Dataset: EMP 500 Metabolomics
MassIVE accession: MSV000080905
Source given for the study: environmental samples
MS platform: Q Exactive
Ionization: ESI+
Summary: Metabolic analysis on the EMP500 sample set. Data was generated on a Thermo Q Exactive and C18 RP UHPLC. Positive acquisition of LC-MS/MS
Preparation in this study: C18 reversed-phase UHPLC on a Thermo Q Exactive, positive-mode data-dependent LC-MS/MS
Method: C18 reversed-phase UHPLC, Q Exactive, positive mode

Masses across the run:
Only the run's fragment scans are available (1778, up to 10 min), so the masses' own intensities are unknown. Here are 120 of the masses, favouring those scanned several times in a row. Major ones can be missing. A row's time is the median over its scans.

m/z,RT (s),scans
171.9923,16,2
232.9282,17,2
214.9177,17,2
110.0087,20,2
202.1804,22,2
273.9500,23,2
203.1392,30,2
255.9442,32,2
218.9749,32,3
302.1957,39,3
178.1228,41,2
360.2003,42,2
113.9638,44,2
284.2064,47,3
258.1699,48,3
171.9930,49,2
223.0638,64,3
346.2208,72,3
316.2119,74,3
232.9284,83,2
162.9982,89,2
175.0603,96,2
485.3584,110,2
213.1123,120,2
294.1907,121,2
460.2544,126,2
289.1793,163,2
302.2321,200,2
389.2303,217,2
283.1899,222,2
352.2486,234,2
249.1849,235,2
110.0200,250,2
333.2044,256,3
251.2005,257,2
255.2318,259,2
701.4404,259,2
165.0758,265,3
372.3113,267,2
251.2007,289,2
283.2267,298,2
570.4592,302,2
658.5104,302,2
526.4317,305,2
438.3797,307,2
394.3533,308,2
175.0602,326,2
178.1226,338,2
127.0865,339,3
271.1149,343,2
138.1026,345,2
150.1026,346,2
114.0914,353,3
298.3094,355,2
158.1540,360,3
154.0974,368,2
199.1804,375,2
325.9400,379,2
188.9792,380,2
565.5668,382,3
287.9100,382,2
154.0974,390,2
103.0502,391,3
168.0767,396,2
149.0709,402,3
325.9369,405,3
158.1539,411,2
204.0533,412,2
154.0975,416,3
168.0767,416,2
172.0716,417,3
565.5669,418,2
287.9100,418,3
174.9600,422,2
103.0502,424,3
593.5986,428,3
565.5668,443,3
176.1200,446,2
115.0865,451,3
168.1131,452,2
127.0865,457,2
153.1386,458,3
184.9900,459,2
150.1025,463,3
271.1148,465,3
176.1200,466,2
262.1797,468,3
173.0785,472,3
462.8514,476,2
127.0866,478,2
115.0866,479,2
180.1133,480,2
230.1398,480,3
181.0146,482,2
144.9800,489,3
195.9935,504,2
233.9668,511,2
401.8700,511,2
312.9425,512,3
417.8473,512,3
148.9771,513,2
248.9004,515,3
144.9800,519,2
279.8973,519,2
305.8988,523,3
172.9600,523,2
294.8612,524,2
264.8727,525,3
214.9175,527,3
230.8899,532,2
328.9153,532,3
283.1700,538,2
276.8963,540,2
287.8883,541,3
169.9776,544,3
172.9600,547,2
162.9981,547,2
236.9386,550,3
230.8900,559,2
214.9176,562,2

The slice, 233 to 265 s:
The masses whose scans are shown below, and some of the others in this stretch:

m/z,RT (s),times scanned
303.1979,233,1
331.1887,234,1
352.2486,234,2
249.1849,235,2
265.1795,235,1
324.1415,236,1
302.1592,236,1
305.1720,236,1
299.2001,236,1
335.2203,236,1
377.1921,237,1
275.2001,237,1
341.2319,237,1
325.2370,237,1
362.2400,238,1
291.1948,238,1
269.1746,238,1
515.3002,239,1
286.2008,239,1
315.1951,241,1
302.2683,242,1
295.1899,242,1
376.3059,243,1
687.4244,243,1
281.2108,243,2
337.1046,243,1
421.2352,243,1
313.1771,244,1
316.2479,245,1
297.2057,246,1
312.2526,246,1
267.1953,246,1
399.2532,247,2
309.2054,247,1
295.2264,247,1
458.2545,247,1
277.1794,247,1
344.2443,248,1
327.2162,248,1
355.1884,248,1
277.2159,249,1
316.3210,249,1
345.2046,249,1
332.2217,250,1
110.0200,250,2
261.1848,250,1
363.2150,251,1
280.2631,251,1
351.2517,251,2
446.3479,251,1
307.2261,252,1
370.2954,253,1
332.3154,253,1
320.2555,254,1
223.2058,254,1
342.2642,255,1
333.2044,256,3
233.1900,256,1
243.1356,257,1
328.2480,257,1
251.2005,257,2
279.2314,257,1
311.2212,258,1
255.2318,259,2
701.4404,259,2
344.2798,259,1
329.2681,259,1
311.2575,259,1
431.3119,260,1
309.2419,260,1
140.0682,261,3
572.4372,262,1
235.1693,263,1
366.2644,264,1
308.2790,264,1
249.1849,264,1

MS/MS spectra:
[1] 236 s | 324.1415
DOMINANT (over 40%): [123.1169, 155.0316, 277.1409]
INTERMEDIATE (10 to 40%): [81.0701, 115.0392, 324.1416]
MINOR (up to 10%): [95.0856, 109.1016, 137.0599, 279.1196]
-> Likely formula C14H23NO6 ([M+Na]+, ion C14H23NNaO6+). Likely class: Fatty Acyls.

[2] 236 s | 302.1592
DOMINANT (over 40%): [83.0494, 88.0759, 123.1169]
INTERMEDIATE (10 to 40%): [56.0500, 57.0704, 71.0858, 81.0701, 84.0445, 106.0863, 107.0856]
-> Elutes with scan 1, and together they fit one molecule, C14H23NO6, as [M+Na]+ there and [M+H]+ here. That would make the ion C14H24NO6+.

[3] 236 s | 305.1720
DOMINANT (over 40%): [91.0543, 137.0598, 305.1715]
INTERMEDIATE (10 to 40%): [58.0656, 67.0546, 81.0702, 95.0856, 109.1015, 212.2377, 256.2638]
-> Ion formula probably C16H26NaO4+.

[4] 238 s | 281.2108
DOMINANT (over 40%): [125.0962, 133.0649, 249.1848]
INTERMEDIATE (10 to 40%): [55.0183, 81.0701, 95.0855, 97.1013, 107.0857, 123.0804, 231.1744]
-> The ion is C17H29O3+.

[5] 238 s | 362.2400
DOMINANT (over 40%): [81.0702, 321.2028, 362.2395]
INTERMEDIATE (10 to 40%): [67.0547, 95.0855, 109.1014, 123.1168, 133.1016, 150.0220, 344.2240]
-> Low-mass fragments fit 123.1168 C9H15+, 109.1014 C8H13+, 95.0855 C7H11+, 81.0702 C6H9+, 67.0547 C5H7+. Formula: undetermined. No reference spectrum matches.

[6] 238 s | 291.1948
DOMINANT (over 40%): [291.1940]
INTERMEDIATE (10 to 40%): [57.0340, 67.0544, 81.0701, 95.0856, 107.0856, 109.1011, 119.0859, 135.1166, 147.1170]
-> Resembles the [M+H-H2O]+ spectrum of FA 18:4;O (m/z 275.2006); the precursor differs by +O. That gives C18H27O3+. The scaffold is a hypothesis.

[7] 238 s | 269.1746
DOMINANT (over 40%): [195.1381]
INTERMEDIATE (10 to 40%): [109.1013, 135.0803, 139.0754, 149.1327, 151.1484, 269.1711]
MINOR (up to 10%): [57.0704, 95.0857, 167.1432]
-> Likely formula C15H24O4 ([M+H]+, ion C15H25O4+).

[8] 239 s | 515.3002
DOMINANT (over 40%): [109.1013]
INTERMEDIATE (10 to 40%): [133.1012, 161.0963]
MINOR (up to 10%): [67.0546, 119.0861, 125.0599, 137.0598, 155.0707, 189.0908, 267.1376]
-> The ion is C30H43O7+.
Possible structures for C30H42O7 [M+H]+ (probability):
Cucurbitacin I, CC(C)(O)C=CC(=O)C(C)(O)C1C(O)CC2(C)C3CC=C4C(C=C(O)C(=O)C4(C)C)C3(C)C(=O)CC12C (17%)
Maltepolide A, COC1CC2OC1C=C(C)C(O)CC=CC=C(C)C(=O)C(C)C=C(C)C(=O)OC(C=CC1OC1C)C2C (6%)
Laulimalide, C=C1CC(C)CC2CC=CC(CC=CC(=O)OC(C(O)C=CC3CC(C)=CCO3)CC3OC3C(O)C1)O2 (3%)
other (74%)

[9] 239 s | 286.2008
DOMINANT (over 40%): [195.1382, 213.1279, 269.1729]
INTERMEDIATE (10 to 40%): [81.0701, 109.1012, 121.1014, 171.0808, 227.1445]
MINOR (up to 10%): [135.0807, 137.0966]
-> Appears at about the same time as scan 7, and together they fit one molecule, C15H24O4, as [M+H]+ there and [M+NH4]+ here. That would make the ion C15H28NO4+.

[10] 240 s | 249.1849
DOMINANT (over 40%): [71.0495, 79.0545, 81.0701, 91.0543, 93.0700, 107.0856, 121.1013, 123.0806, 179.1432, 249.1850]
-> The ion is C16H25O2+. Possibly formed in the source.

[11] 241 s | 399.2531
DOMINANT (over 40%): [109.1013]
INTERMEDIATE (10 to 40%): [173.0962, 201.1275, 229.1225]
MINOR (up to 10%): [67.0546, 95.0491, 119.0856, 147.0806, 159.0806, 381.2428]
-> The ion is C25H35O4+.

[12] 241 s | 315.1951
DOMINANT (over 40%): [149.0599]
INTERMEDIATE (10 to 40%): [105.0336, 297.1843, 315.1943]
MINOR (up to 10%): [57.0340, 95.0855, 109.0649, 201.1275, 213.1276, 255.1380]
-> The ion is C20H27O3+.

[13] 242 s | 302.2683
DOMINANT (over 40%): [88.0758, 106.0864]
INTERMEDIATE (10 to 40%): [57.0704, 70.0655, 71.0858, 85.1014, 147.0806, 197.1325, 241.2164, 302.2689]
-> Likely formula C17H35NO3 ([M+H]+, ion C17H36NO3+).
Possible structures for C17H35NO3 [M+H]+ (probability):
N,N-bis(2-hydroxyethyl)tridecanamide, CCCCCCCCCCCCC(=O)N(CCO)CCO (44%)
other (56%)

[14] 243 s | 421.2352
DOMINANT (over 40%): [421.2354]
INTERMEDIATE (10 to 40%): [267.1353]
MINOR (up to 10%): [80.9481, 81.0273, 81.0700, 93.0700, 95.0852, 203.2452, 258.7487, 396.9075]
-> Ion formula probably C25H34NaO4+.

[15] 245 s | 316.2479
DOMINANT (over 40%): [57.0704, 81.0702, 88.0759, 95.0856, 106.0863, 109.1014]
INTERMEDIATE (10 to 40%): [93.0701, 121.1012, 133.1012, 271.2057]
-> Ion formula probably C17H34NO4+.

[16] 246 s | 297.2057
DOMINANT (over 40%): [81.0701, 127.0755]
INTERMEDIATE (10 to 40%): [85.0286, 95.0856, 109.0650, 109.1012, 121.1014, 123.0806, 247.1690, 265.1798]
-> Ion formula probably C17H29O4+.

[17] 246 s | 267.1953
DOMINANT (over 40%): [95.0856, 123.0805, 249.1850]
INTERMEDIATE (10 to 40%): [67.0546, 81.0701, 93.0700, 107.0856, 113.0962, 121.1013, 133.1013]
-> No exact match. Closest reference: FA 18:2;O3 ([M+H-2H2O]+ 293.2111), shifted by -26.0157 (-C2H2). That gives C16H27O3+. The formula is firmer than the structure.

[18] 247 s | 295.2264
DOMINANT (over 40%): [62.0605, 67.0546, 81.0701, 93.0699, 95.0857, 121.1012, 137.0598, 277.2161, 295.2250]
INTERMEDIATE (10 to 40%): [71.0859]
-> Losses from the precursor: H2O to 277.2161. Low-mass fragments fit 121.1012 C9H13+, 95.0857 C7H11+, 81.0701 C6H9+, 67.0546 C5H7+, 62.0605 C2H8NO+. Formula: undetermined. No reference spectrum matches.

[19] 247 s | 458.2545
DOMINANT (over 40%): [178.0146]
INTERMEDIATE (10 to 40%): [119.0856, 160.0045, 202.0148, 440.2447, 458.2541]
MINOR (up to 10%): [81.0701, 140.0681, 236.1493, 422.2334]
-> Losses from the precursor: H2O to 440.2447. Ion formula probably C26H36NO6+. A better scan would help confirm this.

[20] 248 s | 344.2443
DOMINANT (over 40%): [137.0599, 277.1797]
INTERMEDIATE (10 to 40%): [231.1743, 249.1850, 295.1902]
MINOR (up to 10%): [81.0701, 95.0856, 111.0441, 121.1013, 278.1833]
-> Likely formula C18H30O5 ([M+NH4]+, ion C18H34NO5+).
Possible structures for C18H30O5 [M+NH4]+ (probability):
11-(2-methoxy-3,4-dimethyl-5-oxofuran-2-yl)undecanoic acid, COC1(CCCCCCCCCCC(=O)O)OC(=O)C(C)=C1C (21%)
COC(=O)CCCCCCCCCCC1(O)OC(=O)C(C)=C1C (5%)
methyl 13-oxo-13-(2-oxooxolan-3-yl)tridecanoate, COC(=O)CCCCCCCCCCCC(=O)C1CCOC1=O (4%)
other (70%)

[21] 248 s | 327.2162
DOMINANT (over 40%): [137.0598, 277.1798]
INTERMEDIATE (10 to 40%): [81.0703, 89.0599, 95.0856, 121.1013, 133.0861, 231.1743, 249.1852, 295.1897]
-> Likely formula C18H30O5 ([M+H]+, ion C18H31O5+).
Possible structures for C18H30O5 [M+H]+ (probability):
11-(2-methoxy-3,4-dimethyl-5-oxofuran-2-yl)undecanoic acid, COC1(CCCCCCCCCCC(=O)O)OC(=O)C(C)=C1C (8%)
COC(=O)CCCCCCCCCCC1(O)OC(=O)C(C)=C1C (3%)
other (89%)

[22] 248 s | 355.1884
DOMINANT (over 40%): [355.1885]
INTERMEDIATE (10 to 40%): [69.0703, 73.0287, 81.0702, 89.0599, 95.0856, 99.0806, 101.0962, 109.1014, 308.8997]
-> Likely formula C20H28O4 ([M+Na]+, ion C20H28NaO4+).

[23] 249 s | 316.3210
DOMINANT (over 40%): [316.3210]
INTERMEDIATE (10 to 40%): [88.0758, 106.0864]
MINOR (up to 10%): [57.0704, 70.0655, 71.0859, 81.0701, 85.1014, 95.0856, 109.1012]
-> The ion is C19H42NO2+.

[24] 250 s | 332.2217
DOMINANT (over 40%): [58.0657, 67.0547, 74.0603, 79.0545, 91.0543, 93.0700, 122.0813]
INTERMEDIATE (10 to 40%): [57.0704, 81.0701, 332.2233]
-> The ion is C20H30NO3+.

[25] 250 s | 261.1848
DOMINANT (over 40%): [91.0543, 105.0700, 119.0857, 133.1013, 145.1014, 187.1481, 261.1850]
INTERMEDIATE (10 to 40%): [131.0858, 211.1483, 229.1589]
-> The ion is C17H25O2+.

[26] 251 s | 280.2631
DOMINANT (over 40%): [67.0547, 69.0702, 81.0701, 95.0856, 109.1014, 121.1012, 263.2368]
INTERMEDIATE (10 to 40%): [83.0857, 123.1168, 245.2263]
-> The ion is C18H34NO+.

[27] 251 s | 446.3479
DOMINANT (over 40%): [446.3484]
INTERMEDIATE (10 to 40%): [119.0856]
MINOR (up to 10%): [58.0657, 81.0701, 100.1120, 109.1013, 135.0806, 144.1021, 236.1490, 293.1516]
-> Level 3: LDGTS 14:0 | C24H47NO6 | [M+H]+.

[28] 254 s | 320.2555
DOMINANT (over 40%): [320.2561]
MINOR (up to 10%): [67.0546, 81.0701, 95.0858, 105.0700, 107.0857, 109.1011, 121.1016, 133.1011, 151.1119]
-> Ion formula probably C18H35NNaO2+. This ion alone may not settle the call.

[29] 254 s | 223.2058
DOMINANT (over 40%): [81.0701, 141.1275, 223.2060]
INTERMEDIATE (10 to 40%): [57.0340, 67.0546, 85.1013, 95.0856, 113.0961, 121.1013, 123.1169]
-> The ion is C15H27O+.

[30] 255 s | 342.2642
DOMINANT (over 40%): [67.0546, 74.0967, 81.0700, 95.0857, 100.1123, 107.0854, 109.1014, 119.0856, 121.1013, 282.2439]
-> The ion is C19H36NO4+.

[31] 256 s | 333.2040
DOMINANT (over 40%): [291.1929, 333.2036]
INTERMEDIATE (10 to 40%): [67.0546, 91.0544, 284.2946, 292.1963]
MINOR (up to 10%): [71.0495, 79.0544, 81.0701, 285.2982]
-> Likely formula C18H30O4 ([M+Na]+, ion C18H30NaO4+).

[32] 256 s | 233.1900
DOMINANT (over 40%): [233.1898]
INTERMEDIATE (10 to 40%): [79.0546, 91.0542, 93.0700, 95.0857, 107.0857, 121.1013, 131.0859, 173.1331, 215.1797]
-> The ion is C16H25O+.

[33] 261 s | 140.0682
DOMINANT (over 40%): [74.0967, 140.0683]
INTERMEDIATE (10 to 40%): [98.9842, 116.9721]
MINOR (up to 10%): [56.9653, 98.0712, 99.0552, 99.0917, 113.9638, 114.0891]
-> Low-mass fragments fit 99.0552 C4H7N2O+, 98.0712 C4H8N3+. Formula: undetermined. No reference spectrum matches.

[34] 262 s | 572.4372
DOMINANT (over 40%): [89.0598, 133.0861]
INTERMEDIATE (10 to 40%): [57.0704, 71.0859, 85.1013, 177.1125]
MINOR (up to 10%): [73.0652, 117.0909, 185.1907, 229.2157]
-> Tentatively CCCCCCCCCCOCCOCCOCCOCCOCCOCCOCCOCCOCCO or a related isomer (C28H58O10, [M+NH4]+).

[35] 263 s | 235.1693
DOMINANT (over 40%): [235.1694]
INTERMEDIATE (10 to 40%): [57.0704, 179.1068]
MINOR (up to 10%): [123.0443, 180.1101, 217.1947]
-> Losses from the precursor: C4H8 to 179.1068. Likely 3,5-Ditert-butyl-4-hydroxybenzaldehyde, CC(C)(C)c1cc(C=O)cc(C(C)(C)C)c1O (C15H22O2, [M+H]+).
Possible structures for C15H22O2 [M+H]+ (probability):
3,5-Ditert-butyl-4-hydroxybenzaldehyde, CC(C)(C)c1cc(C=O)cc(C(C)(C)C)c1O (88%)
3,5-Di-tert-butylsalicylaldehyde, CC(C)(C)c1cc(C=O)c(O)c(C(C)(C)C)c1 (6%)
other (6%)

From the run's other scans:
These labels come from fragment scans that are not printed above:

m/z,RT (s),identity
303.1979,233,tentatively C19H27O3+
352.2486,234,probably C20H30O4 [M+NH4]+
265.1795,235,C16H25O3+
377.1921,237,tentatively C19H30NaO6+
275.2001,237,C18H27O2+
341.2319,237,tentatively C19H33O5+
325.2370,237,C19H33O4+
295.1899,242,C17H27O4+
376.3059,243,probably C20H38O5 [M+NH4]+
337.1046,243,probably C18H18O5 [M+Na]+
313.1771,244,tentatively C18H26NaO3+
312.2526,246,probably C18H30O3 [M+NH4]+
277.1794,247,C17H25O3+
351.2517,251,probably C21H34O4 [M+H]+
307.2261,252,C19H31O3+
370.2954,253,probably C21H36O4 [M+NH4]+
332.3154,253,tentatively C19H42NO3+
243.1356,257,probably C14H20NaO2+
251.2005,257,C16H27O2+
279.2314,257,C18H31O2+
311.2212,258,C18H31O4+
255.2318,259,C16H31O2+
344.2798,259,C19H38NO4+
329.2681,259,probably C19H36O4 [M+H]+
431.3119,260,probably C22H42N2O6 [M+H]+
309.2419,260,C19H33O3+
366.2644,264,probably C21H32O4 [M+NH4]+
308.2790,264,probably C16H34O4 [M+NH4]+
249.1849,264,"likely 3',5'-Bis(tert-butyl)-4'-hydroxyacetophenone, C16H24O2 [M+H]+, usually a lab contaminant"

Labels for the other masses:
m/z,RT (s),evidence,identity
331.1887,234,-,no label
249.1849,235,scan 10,C16H25O2+
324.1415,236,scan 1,probably C14H23NO6 [M+Na]+
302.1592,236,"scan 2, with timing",probably [M+H]+ of the molecule that gives 324.1415 (C14H23NO6)
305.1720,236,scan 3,tentatively C16H26NaO4+
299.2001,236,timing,probably [M+H-2H2O]+ of the molecule that gives 352.2486 (C20H30O4)
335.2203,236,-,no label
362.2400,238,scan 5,no label
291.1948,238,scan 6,C18H27O3+
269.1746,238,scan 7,probably C15H24O4 [M+H]+
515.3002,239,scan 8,C30H43O7+
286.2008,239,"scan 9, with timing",probably [M+NH4]+ of the molecule that gives 269.1746 (C15H24O4)
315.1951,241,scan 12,C20H27O3+
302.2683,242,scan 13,probably C17H35NO3 [M+H]+
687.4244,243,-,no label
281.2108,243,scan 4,C17H29O3+
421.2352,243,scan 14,tentatively C25H34NaO4+
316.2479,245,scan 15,tentatively C17H34NO4+
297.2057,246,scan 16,tentatively C17H29O4+
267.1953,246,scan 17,C16H27O3+
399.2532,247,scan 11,C25H35O4+
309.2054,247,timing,probably [M+H-H2O]+ of the molecule that gives 327.2162 (C18H30O5)
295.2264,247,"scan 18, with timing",probably [M+H]+ of the molecule that gives 312.2526 (C18H30O3)
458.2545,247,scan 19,tentatively C26H36NO6+
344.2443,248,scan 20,probably C18H30O5 [M+NH4]+
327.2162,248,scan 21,probably C18H30O5 [M+H]+
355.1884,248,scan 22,probably C20H28O4 [M+Na]+
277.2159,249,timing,probably [M+H-H2O]+ of the molecule that gives 312.2526 (C18H30O3)
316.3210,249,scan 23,C19H42NO2+
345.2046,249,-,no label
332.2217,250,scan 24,C20H30NO3+
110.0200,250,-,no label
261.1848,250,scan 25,C17H25O2+
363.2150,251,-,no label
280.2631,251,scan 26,C18H34NO+
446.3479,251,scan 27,"LDGTS 14:0, C24H47NO6 [M+H]+"
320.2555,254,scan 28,tentatively C18H35NNaO2+
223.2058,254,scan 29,C15H27O+
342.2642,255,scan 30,C19H36NO4+
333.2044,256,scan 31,probably C18H30O4 [M+Na]+
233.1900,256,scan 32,C16H25O+
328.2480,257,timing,probably [M+NH4]+ of the molecule that gives 333.2044 (C18H30O4)
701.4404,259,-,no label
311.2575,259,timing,probably [M+H-H2O]+ of the molecule that gives 329.2681 (C19H36O4)
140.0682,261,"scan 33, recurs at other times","no label (perhaps background, or a peak's tail)"
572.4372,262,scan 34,"tentatively CCCCCCCCCCOCCOCCOCCOCCOCCOCCOCCOCCOCCO or an isomer, C28H58O10 [M+NH4]+, usually a lab contaminant"
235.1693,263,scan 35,"likely 3,5-Ditert-butyl-4-hydroxybenzaldehyde, C15H22O2 [M+H]+, usually a lab contaminant"

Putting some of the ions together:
- At 234 s, 2 masses probably come from one molecule, C20H30O4: 352.2486 [M+NH4]+ and 299.2001 [M+H-2H2O]+.
- At 236 s, 2 masses probably come from one molecule, C14H23NO6: 324.1415 [M+Na]+ and 302.1592 [M+H]+.
- At 238 s, 2 masses probably come from one molecule, C15H24O4: 269.1746 [M+H]+ and 286.2008 [M+NH4]+.
- At 246 s, 3 masses probably come from one molecule, C18H30O3: 312.2526 [M+NH4]+, 295.2264 [M+H]+ and 277.2159 [M+H-H2O]+.
- At 248 s, 2 masses probably come from one molecule, C18H30O5: 327.2162 [M+H]+ and 309.2054 [M+H-H2O]+.
- At 256 s, 2 masses probably come from one molecule, C18H30O4: 333.2044 [M+Na]+ and 328.2480 [M+NH4]+.
- At 259 s, 2 masses probably come from one molecule, C19H36O4: 329.2681 [M+H]+ and 311.2575 [M+H-H2O]+.